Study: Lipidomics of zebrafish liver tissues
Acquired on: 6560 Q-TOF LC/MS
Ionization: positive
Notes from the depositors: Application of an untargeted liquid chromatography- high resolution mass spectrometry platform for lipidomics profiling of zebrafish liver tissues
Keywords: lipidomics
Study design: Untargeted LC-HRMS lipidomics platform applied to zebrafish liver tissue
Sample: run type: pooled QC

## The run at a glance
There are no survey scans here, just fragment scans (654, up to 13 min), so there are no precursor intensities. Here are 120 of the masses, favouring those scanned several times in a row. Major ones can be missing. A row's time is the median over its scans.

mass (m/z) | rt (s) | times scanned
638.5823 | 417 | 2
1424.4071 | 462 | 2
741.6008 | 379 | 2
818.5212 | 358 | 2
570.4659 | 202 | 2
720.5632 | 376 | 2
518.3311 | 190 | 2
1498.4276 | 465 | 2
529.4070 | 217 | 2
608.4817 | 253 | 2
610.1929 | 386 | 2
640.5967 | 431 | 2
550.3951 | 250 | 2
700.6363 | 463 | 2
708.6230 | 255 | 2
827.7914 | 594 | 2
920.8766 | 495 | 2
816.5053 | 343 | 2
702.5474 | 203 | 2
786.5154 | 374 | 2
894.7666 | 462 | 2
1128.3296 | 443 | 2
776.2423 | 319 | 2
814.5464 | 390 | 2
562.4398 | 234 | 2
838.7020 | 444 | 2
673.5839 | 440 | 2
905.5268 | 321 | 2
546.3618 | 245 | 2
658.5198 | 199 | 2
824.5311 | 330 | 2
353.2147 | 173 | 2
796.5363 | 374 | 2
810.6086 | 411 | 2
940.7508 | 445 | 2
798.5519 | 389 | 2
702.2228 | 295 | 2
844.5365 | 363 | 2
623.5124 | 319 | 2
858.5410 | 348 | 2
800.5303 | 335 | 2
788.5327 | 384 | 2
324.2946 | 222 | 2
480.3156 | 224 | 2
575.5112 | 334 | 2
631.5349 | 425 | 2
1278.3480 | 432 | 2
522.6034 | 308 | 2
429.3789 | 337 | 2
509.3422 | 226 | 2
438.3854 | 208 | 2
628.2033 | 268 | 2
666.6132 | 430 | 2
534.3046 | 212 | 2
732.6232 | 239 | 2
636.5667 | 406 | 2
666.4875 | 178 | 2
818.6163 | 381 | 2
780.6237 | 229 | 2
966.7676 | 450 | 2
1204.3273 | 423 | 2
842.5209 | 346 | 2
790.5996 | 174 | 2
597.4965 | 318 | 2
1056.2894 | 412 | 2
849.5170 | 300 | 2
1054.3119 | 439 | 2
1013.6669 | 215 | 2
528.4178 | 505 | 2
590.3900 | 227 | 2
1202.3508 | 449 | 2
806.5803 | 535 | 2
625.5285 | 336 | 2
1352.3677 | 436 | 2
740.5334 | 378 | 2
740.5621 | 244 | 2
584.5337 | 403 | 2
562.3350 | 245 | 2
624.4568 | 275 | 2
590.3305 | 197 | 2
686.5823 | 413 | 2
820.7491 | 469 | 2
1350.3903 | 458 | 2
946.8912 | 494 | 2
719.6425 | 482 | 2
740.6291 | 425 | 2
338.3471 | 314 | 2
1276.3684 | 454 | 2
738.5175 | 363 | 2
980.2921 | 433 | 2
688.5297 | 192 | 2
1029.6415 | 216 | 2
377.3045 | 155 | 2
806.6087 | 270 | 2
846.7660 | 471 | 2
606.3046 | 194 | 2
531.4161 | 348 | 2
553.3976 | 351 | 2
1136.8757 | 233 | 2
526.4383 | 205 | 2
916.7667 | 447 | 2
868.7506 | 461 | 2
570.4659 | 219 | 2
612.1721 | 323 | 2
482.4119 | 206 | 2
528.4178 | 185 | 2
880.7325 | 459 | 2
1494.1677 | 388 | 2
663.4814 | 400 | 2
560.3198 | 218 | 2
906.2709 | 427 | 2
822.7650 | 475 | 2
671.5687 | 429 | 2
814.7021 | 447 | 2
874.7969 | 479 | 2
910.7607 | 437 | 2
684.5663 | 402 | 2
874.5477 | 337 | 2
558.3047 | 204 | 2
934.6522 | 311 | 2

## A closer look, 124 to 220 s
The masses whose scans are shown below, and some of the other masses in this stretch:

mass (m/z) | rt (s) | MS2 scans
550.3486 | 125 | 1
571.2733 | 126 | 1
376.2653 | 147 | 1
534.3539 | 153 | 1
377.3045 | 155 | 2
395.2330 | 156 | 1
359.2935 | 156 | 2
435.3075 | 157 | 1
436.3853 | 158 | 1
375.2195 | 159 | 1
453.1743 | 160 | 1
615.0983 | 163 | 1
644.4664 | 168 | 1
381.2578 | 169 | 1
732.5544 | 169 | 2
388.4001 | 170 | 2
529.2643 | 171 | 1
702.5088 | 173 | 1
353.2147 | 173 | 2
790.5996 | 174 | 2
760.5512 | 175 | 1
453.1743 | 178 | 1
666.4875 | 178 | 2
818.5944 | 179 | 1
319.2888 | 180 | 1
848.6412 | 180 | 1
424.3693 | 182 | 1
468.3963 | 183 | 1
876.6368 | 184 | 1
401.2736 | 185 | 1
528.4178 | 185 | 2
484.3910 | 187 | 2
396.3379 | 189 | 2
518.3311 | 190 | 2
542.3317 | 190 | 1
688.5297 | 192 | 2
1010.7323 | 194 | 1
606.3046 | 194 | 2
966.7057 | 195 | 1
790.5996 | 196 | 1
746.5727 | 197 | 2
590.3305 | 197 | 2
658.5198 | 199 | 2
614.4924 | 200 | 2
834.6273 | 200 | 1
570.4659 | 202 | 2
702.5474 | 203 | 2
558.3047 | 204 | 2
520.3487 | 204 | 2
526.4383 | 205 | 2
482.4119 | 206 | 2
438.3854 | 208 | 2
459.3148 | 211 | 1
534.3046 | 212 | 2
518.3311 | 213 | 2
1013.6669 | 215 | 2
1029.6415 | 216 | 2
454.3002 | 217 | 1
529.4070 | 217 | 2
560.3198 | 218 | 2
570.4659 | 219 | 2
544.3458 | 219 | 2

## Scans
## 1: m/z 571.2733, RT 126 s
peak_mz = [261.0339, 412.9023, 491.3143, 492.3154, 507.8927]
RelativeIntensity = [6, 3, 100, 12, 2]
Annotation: Likely 5b-Cyprinol sulfate, CC(CCCC(CO)COS(=O)(=O)O)C1CCC2C3C(O)CC4CC(O)CCC4(C)C3CC(O)C12C or a close isomer (C27H48O8S, [M+K]+). Confidence 0.74. Likely class: Steroids and steroid derivatives. Another ion of the same compound would help confirm this.
Fragment ions: 491.3143 C27H48KO5+ loss of SO3

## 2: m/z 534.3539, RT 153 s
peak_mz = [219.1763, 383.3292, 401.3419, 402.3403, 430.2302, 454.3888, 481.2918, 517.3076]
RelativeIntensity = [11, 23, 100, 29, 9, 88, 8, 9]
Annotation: Best ion formula, uncertain: C27H52NO7S+. Confidence 0.86.
Fragment ions: 454.3888 C27H52NO4+ loss of SO3 | 402.3403 C23H48NO2S+ | 401.3419 C24H49O2S+ | 219.1763 C12H27OS+

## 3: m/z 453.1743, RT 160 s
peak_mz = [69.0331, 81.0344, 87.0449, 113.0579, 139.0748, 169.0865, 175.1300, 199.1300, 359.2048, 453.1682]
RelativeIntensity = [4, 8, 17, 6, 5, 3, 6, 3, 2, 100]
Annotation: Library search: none. Formula: undetermined. Fragments with one fitting formula: 87.0449 C4H7O2+, 81.0344 C5H5O+.

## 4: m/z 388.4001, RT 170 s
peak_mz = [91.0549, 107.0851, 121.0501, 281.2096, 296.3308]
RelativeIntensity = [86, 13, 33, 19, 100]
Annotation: [M]+ of C27H50N; a weak lead is N-Benzyldimethylstearyl ammonium, CCCCCCCCCCCCCCCCCC[N+](C)(C)Cc1ccccc1 or something close to it. Confidence 0.59.
Chance of each structure for C27H50N [M]+: N-Benzyldimethylstearyl ammonium, CCCCCCCCCCCCCCCCCC[N+](C)(C)Cc1ccccc1, p=0.14 | none of these, p=0.86
Fragment ions: 296.3308 C20H42N+ loss of C7H8 | 107.0851 C8H11+ | 91.0549 C7H7+

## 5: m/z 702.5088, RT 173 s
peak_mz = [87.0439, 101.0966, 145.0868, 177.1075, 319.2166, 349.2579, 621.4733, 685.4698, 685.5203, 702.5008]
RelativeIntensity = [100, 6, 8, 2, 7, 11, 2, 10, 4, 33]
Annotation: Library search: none. Candidate ion formulas, none certain: C38H73NO8P+ 0.16. Fragments with one fitting formula: 101.0966 C6H13O+, 87.0439 C4H7O2+.

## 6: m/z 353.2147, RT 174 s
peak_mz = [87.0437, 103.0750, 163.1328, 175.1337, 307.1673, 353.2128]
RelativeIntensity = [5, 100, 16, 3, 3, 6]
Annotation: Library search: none. Candidate ion formulas, none certain: C23H29O3+ 0.86. Under C23H29O3+: fragment formulas: 163.1328 C8H19O3+, 103.0750 C5H11O2+, 87.0437 C4H7O2+.

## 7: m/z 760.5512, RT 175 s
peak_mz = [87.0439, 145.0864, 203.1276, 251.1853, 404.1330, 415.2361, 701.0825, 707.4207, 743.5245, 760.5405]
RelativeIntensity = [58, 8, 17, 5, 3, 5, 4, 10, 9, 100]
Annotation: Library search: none. Formula: undetermined. Fragments with one fitting formula: 145.0864 C7H13O3+, 87.0439 C4H7O2+.

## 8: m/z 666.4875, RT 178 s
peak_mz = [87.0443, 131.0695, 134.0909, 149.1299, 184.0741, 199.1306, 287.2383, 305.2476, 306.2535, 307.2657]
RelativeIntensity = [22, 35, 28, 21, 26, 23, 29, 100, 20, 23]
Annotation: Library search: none. Formula: undetermined. Fragments with one fitting formula: 87.0443 C4H7O2+.

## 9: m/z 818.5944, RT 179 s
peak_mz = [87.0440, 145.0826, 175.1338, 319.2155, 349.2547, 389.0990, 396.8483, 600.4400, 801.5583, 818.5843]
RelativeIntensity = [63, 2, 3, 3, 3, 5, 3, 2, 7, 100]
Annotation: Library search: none. Formula: undetermined. Neutral losses: NH3 to 801.5583. Fragments with one fitting formula: 87.0440 C4H7O2+.

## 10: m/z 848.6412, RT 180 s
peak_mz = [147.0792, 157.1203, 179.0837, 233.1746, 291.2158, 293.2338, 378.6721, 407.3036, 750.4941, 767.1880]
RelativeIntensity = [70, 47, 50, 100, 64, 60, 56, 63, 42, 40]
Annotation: Best ion formula, uncertain: C42H90NO15+. A better scan would help confirm this. Confidence 0.52.
Fragment ions: 407.3036 C24H41NO4+• | 291.2158 C15H31O5+ | 233.1746 C12H25O4+ | 147.0792 C10H11O+

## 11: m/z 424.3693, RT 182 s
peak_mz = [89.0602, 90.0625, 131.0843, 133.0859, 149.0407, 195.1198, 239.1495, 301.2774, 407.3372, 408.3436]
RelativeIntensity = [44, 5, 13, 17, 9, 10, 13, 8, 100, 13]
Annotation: Likely Laureth-5, CCCCCCCCCCCCOCCOCCOCCOCCOCCO or a close isomer (C22H46O6, [M+NH4]+). Confidence 0.78. Likely class: Organooxygen compounds.
Fragment ions: 407.3372 C22H47O6+ loss of NH3 | 239.1495 C10H23O6+ | 131.0843 C10H11+

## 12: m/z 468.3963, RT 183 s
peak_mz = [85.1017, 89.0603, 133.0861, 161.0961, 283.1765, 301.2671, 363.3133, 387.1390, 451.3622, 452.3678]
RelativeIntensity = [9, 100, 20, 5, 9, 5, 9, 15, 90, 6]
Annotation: [M+NH4]+ of C24H50O7; a weak lead is Hexaethylene glycol monododecyl ether, CCCCCCCCCCCCOCCOCCOCCOCCOCCOCCO or something close to it. Confidence 0.66. Likely class: Organooxygen compounds.
Fragment ions: 451.3622 C24H51O7+ loss of NH3 | 283.1765 C12H27O7+ | 161.0961 C11H13O+ | 85.1017 C6H13+

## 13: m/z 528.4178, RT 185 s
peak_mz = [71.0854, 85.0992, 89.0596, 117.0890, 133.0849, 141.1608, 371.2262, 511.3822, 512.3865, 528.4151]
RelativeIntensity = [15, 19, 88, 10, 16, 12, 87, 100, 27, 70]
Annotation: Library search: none. Formula: undetermined. Fragments with one fitting formula: 89.0596 C4H9O2+, 71.0854 C5H11+. Possible markers: 89.0596 (polyethylene glycol unit).

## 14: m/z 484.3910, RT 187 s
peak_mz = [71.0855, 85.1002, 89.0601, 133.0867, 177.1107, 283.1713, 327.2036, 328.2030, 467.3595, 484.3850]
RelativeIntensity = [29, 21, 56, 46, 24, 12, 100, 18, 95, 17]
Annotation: The ion is C24H54NO8+. Confidence 0.97. Likely class: Organooxygen compounds. A better scan would help confirm this.
Fragment ions: 484.3850 C24H54NO8+ (precursor) | 467.3595 C24H51O8+ loss of NH3 | 177.1107 C8H17O4+ | 133.0867 C6H13O3+ | 89.0601 C4H9O2+ | 85.1002 C6H13+ | 71.0855 C5H11+

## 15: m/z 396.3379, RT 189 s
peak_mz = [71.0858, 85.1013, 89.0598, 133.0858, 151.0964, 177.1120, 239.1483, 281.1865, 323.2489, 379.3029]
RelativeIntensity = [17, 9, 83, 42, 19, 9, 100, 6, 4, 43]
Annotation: [M+NH4]+ of C20H42O6; a weak lead is 2-[2-[2-[2-(2-decoxyethoxy)ethoxy]ethoxy]ethoxy]ethanol, CCCCCCCCCCOCCOCCOCCOCCOCCO or something close to it. Confidence 0.53.
Chance of each structure for C20H42O6 [M+NH4]+: 2-[2-[2-[2-(2-decoxyethoxy)ethoxy]ethoxy]ethoxy]ethanol, CCCCCCCCCCOCCOCCOCCOCCOCCO, p=0.34 | CCCCC(C)CCCCOCCOCCOCCOCCOCCO, p=0.06 | CCCCCC(CCC)COCCOCCOCCOCCOCCO, p=0.04 | none of these, p=0.56
Fragment ions: 379.3029 C20H43O6+ loss of NH3 | 239.1483 C10H23O6+ | 177.1120 C8H17O4+ | 151.0964 C6H15O4+ | 133.0858 C6H13O3+ | 89.0598 C4H9O2+ | 85.1013 C6H13+ | 71.0858 C5H11+

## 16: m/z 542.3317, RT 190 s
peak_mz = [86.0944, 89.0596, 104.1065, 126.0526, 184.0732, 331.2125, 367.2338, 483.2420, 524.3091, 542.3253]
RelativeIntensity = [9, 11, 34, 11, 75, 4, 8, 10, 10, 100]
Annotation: Likely the lipid LPC 20:5 (C28H48NO7P, [M+H]+). Confidence 0.78.
Fragment ions: 542.3253 C28H49NO7P+ (precursor) | 184.0732 C5H15NO4P+ | 104.1065 C5H14NO+

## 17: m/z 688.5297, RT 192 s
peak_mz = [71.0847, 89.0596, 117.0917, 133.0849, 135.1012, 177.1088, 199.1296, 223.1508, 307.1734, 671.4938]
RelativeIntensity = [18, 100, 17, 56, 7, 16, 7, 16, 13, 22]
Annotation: [M+NH4]+ of C34H70O12; a weak lead is CCCCCCCCCCCCOCCOCCOCCOCCOCCOCCOCCOCCOCCOCCOCCO or something close to it. Confidence 0.62. Likely class: Organooxygen compounds.
Fragment ions: 671.4938 C34H71O12+ loss of NH3 | 307.1734 C14H27O7+ | 135.1012 C6H15O3+ | 133.0849 C6H13O3+ | 117.0917 C6H13O2+ | 89.0596 C4H9O2+ | 71.0847 C5H11+

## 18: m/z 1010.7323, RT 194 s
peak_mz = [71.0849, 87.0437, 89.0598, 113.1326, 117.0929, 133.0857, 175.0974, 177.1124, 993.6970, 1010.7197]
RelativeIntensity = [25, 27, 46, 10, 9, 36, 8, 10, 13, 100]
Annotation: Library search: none. Formula: undetermined. Neutral losses: NH3 to 993.6970. Fragments with one fitting formula: 113.1326 C8H17+, 89.0598 C4H9O2+, 87.0437 C4H7O2+, 71.0849 C5H11+. Possible markers: 89.0598 (polyethylene glycol unit).

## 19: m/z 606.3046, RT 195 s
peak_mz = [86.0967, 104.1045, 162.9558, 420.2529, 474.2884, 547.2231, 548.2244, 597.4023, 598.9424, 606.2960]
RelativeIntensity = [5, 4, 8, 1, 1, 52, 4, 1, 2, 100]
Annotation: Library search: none. Formula: undetermined. Neutral losses: C3H9N to 547.2231. Fragments with one fitting formula: 86.0967 C5H12N+.

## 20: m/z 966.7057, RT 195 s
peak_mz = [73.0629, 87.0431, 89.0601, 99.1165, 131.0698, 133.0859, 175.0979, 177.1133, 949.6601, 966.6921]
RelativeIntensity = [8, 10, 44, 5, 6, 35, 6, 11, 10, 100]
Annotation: Ion C47H100NO18+, likely [M+NH4]+ of C47H96O18; structure open. Confidence 0.87.
Chance of each structure for C47H96O18 [M+NH4]+: CCCCCCCCCCCCCOCCOCCOCCOCCOCCOCCOCCOCCOCCOCCOCCOCCOCCOCCOCCOCCOCCO, p=0.28 | CC(C)CCCCCCCCCCOCCOCCOCCOCCOCCOCCOCCOCCOCCOCCOCCOCCOCCOCCOCCOCCOCCO, p=0.11 | none of these, p=0.61
Fragment ions: 966.6921 C47H100NO18+ (precursor) | 949.6601 C47H97O18+ loss of NH3 | 175.0979 C11H13NO+• | 133.0859 C6H13O3+ | 131.0698 C6H11O3+ | 99.1165 C7H15+ | 89.0601 C4H9O2+ | 87.0431 C4H7O2+

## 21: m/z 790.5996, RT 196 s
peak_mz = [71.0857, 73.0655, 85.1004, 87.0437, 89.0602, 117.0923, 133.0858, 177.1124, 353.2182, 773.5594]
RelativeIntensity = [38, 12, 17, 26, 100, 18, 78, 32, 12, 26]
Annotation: Ion C39H84NO14+, likely [M+NH4]+ of C39H80O14; structure open. Confidence 0.86. Likely class: Organooxygen compounds.
Chance of each structure for C39H80O14 [M+NH4]+: CCCCCCCCCCCCCOCCOCCOCCOCCOCCOCCOCCOCCOCCOCCOCCOCCOCCO, p=0.26 | CC(C)CCCCCCCCCCOCCOCCOCCOCCOCCOCCOCCOCCOCCOCCOCCOCCOCCO, p=0.05 | none of these, p=0.69
Fragment ions: 773.5594 C39H81O14+ loss of NH3 | 353.2182 C16H33O8+ | 177.1124 C8H17O4+ | 133.0858 C6H13O3+ | 89.0602 C4H9O2+ | 87.0437 C4H7O2+ | 85.1004 C6H13+ | 73.0655 C4H9O+ | 71.0857 C5H11+

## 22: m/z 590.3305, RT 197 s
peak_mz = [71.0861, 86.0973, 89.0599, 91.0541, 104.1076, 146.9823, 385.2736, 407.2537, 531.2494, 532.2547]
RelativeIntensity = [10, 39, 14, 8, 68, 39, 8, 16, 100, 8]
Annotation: A weak lead: LPC 22:6, C30H50NO7P, [M+Na]+. Confidence 0.60.
Fragment ions: 531.2494 C27H41NaO7P+ loss of C3H9N | 385.2736 C25H37O3+ | 146.9823 C2H5NaO4P+ | 104.1076 C5H14NO+ | 91.0541 C7H7+ | 86.0973 C5H12N+ | 71.0861 C5H11+

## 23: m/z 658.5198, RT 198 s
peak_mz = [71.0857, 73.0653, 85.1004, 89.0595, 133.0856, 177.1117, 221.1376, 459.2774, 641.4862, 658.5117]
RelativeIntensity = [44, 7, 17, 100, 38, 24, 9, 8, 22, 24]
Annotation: [M+NH4]+ of C33H68O11; a weak lead is C13-Alcohol-10-ethoxylate, CCCCCCCCCCCCCOCCOCCOCCOCCOCCOCCOCCOCCOCCOCCO or something close to it. Confidence 0.52. Likely class: Organooxygen compounds.
Chance of each structure for C33H68O11 [M+NH4]+: C13-Alcohol-10-ethoxylate, CCCCCCCCCCCCCOCCOCCOCCOCCOCCOCCOCCOCCOCCOCCO, p=0.38 | CC(C)CCCCCCCCCCOCCOCCOCCOCCOCCOCCOCCOCCOCCOCCO, p=0.04 | none of these, p=0.58
Fragment ions: 658.5117 C33H72NO11+ (precursor) | 641.4862 C33H69O11+ loss of NH3 | 459.2774 C20H43O11+ | 221.1376 C10H21O5+ | 177.1117 C8H17O4+ | 133.0856 C6H13O3+ | 89.0595 C4H9O2+ | 85.1004 C6H13+ | 73.0653 C4H9O+ | 71.0857 C5H11+

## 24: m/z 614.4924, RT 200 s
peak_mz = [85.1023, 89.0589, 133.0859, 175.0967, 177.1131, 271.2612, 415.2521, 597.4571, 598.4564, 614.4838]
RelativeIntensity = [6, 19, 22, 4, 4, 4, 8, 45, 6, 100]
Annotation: [M+NH4]+ of C31H64O10; a weak lead is CCCCCCCCCCCCCOCCOCCOCCOCCOCCOCCOCCOCCOCCO or something close to it. Confidence 0.51. Likely class: Organooxygen compounds.
Chance of each structure for C31H64O10 [M+NH4]+: CCCCCCCCCCCCCOCCOCCOCCOCCOCCOCCOCCOCCOCCO, p=0.37 | CC(C)CCCCCCCCCCOCCOCCOCCOCCOCCOCCOCCOCCOCCO, p=0.06 | CCCCCCCCCCC(C)COCCOCCOCCOCCOCCOCCOCCOCCOCCO, p=0.04 | none of these, p=0.53
Fragment ions: 614.4838 C31H68NO10+ (precursor) | 597.4571 C31H65O10+ loss of NH3 | 415.2521 C18H39O10+ | 271.2612 C17H35O2+ | 177.1131 C8H17O4+ | 175.0967 C8H15O4+ | 133.0859 C6H13O3+ | 89.0589 C4H9O2+

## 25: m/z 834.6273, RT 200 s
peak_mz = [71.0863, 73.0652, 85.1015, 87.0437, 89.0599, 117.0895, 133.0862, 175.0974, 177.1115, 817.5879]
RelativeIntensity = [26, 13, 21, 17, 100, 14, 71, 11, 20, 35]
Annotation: [M+NH4]+ of C41H84O15; a weak lead is CCCCCCCCCCCCCOCCOCCOCCOCCOCCOCCOCCOCCOCCOCCOCCOCCOCCOCCO or something close to it. Confidence 0.51. Likely class: Organooxygen compounds.
Chance of each structure for C41H84O15 [M+NH4]+: CCCCCCCCCCCCCOCCOCCOCCOCCOCCOCCOCCOCCOCCOCCOCCOCCOCCOCCO, p=0.37 | CC(C)CCCCCCCCCCOCCOCCOCCOCCOCCOCCOCCOCCOCCOCCOCCOCCOCCOCCO, p=0.05 | none of these, p=0.58
Fragment ions: 817.5879 C41H85O15+ loss of NH3 | 177.1115 C8H17O4+ | 175.0974 C8H15O4+ | 133.0862 C6H13O3+ | 89.0599 C4H9O2+ | 87.0437 C4H7O2+ | 85.1015 C6H13+ | 73.0652 C4H9O+ | 71.0863 C5H11+

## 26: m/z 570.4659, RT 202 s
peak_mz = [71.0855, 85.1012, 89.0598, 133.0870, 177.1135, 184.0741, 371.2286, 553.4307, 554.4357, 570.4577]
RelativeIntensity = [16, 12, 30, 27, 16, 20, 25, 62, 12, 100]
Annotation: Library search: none. Formula: undetermined. Fragments with one fitting formula: 89.0598 C4H9O2+, 85.1012 C6H13+, 71.0855 C5H11+. Possible markers: 89.0598 (polyethylene glycol unit).

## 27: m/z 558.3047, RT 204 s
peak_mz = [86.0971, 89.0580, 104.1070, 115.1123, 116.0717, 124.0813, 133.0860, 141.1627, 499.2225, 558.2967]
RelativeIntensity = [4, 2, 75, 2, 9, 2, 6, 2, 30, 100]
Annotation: A weak lead: LPC 18:2, C26H50NO7P, [M+K]+. Confidence 0.56.
Fragment ions: 558.2967 C26H50KNO7P+ (precursor) | 499.2225 C23H41KO7P+ loss of C3H9N | 104.1070 C5H14NO+ | 86.0971 C5H12N+

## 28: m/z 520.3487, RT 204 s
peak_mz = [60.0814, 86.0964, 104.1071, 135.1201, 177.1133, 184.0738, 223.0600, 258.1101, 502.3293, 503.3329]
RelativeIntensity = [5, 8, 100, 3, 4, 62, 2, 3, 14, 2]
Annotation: Comes out with scan 27, and together they fit one molecule, C26H50NO7P, as [M+K]+ there and [M+H]+ here. From this scan alone: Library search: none. Formula: undetermined. Fragments with one fitting formula: 104.1071 C5H14NO+, 86.0964 C5H12N+. Possible markers: 104.1071 (choline).

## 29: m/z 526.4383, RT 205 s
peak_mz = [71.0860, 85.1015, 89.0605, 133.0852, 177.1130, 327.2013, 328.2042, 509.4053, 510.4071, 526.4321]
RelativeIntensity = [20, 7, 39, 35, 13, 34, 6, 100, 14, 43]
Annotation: Ion C27H60NO8+, likely [M+NH4]+ of C27H56O8; structure open. Confidence 0.89. Likely class: Organooxygen compounds.
Chance of each structure for C27H56O8 [M+NH4]+: CCCCCCCCCCCCCOCCOCCOCCOCCOCCOCCOCCO, p=0.23 | CC(C)CCCCCCCCCCOCCOCCOCCOCCOCCOCCOCCO, p=0.16 | none of these, p=0.61
Fragment ions: 526.4321 C27H60NO8+ (precursor) | 509.4053 C27H57O8+ loss of NH3 | 327.2013 C14H31O8+ | 85.1015 C6H13+ | 71.0860 C5H11+

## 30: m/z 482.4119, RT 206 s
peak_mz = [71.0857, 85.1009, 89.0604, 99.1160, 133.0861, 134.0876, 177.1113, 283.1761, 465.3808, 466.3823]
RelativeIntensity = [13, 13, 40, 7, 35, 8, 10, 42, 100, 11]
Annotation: Ion C25H56NO7+, likely [M+NH4]+ of C25H52O7; structure open. Confidence 0.88.
Chance of each structure for C25H52O7 [M+NH4]+: CCCCCCCCCCCCCOCCOCCOCCOCCOCCOCCO, p=0.33 | CC(C)CCCCCCCCCCOCCOCCOCCOCCOCCOCCO, p=0.15 | none of these, p=0.52
Fragment ions: 465.3808 C25H53O7+ loss of NH3 | 283.1761 C12H27O7+ | 99.1160 C7H15+ | 85.1009 C6H13+ | 71.0857 C5H11+

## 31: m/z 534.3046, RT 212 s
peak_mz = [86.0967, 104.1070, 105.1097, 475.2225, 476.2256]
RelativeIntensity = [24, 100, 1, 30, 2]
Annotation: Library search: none. Formula: undetermined. Fragments with one fitting formula: 104.1070 C5H14NO+, 86.0967 C5H12N+. Possible markers: 104.1070 (choline).

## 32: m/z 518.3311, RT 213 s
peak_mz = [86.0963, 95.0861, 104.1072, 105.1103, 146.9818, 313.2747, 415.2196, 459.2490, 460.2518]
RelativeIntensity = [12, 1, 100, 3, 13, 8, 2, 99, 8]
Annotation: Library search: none. Formula: undetermined. Fragments with one fitting formula: 104.1072 C5H14NO+, 86.0963 C5H12N+. Possible markers: 104.1072 (choline).

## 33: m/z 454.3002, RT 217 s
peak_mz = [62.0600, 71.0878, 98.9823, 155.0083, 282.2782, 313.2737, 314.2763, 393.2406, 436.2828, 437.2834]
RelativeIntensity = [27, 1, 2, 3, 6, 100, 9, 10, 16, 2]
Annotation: A weak lead: LPE 16:0, C21H44NO7P, [M+H]+. Confidence 0.61.
Fragment ions: 436.2828 C21H43NO6P+ loss of H2O | 393.2406 C19H38O6P+ loss of C2H7NO | 313.2737 C19H37O3+ | 282.2782 C18H36NO+ | 62.0600 C2H8NO+

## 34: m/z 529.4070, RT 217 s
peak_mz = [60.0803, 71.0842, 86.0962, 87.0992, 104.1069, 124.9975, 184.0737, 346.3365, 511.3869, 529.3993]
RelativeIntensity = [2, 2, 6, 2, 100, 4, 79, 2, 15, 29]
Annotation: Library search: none. Formula: undetermined. Fragments with one fitting formula: 104.1069 C5H14NO+, 86.0962 C5H12N+. Possible markers: 104.1069 (choline).

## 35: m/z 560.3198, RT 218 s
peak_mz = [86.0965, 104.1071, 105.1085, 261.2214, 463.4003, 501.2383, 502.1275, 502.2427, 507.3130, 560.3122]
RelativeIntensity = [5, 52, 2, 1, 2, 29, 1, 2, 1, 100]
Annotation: Likely the lipid LPC 18:1 (C26H52NO7P, [M+K]+). A better scan would help confirm this. Confidence 0.74.
Fragment ions: 560.3122 C26H52KNO7P+ (precursor) | 501.2383 C23H43KO7P+ loss of C3H9N | 104.1071 C5H14NO+ | 86.0965 C5H12N+

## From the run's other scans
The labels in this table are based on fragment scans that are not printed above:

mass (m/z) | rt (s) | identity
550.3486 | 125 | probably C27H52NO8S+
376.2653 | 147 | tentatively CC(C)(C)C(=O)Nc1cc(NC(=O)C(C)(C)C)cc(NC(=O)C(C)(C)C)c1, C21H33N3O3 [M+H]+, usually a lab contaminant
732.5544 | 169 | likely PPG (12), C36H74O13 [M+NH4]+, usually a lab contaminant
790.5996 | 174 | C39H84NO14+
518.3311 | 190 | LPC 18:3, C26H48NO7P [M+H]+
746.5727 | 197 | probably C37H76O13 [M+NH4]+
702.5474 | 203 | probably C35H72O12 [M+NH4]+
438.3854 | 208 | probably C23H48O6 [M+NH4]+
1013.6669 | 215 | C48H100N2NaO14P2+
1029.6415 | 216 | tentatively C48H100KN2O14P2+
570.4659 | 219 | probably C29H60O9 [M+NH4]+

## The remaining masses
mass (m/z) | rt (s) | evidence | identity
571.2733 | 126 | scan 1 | likely 5b-Cyprinol sulfate or an isomer, C27H48O8S [M+K]+
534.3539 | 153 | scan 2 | tentatively C27H52NO7S+
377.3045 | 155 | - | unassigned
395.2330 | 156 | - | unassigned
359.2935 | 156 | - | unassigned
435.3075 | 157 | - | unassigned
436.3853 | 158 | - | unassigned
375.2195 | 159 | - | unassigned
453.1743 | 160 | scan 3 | unassigned
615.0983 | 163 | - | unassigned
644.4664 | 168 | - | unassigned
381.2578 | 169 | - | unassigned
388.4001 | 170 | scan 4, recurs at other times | tentatively N-Benzyldimethylstearyl ammonium or an isomer, C27H50N [M]+, usually a lab contaminant (perhaps background, or a peak's tail)
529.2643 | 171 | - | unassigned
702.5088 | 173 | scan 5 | unassigned
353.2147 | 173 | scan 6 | unassigned
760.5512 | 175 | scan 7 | unassigned
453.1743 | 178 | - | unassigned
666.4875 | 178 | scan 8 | unassigned
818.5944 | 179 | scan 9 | unassigned
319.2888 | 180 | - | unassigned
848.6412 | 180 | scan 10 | tentatively C42H90NO15+
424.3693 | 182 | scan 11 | likely Laureth-5 or an isomer, C22H46O6 [M+NH4]+, usually a lab contaminant
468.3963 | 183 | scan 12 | tentatively Hexaethylene glycol monododecyl ether or an isomer, C24H50O7 [M+NH4]+, usually a lab contaminant
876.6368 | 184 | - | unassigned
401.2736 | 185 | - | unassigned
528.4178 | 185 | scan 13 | unassigned
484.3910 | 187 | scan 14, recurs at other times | probably C24H54NO8+ (perhaps background, or a peak's tail)
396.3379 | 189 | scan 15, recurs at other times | tentatively 2-[2-[2-[2-(2-decoxyethoxy)ethoxy]ethoxy]ethoxy]ethanol or an isomer, C20H42O6 [M+NH4]+, usually a lab contaminant (perhaps background, or a peak's tail)
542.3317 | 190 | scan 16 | likely LPC 20:5, C28H48NO7P [M+H]+
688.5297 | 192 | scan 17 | tentatively CCCCCCCCCCCCOCCOCCOCCOCCOCCOCCOCCOCCOCCOCCOCCO or an isomer, C34H70O12 [M+NH4]+, usually a lab contaminant
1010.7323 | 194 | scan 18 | unassigned
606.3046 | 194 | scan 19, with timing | probably [M+K]+ of the molecule that gives 590.3305 (tentatively LPC 22:6)
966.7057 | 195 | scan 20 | probably C47H96O18 [M+NH4]+
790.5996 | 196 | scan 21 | probably C39H80O14 [M+NH4]+
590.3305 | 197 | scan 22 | tentatively LPC 22:6, C30H50NO7P [M+Na]+
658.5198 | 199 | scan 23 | tentatively C13-Alcohol-10-ethoxylate or an isomer, C33H68O11 [M+NH4]+, usually a lab contaminant
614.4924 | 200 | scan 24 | tentatively CCCCCCCCCCCCCOCCOCCOCCOCCOCCOCCOCCOCCOCCO or an isomer, C31H64O10 [M+NH4]+, usually a lab contaminant
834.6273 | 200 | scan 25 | tentatively CCCCCCCCCCCCCOCCOCCOCCOCCOCCOCCOCCOCCOCCOCCOCCOCCOCCOCCO or an isomer, C41H84O15 [M+NH4]+, usually a lab contaminant
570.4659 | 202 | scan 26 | unassigned
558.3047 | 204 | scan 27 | tentatively LPC 18:2, C26H50NO7P [M+K]+
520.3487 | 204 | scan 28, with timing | probably [M+H]+ of the molecule that gives 558.3047 (tentatively LPC 18:2)
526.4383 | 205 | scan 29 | probably C27H56O8 [M+NH4]+
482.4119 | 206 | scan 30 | probably C25H52O7 [M+NH4]+
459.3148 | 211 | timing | probably [M+K]+ of the molecule that gives 438.3854 (C23H48O6)
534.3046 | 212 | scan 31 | unassigned
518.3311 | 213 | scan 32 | unassigned
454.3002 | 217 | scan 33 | tentatively LPE 16:0, C21H44NO7P [M+H]+
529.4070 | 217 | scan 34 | unassigned
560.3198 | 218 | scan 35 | likely LPC 18:1, C26H52NO7P [M+K]+
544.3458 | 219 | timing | probably [M+Na]+ of the molecule that gives 560.3198 (likely LPC 18:1)

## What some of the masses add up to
- At 197 s, 2 masses probably come from one molecule, tentatively LPC 22:6 (C30H50NO7P): 590.3305 [M+Na]+ and 606.3046 [M+K]+.
- At 204 s, 2 masses probably come from one molecule, tentatively LPC 18:2 (C26H50NO7P): 558.3047 [M+K]+ and 520.3487 [M+H]+.
- At 208 s, 2 masses probably come from one molecule, C23H48O6: 438.3854 [M+NH4]+ and 459.3148 [M+K]+.
- At 218 s, 2 masses probably come from one molecule, likely LPC 18:1 (C26H52NO7P): 560.3198 [M+K]+ and 544.3458 [M+Na]+.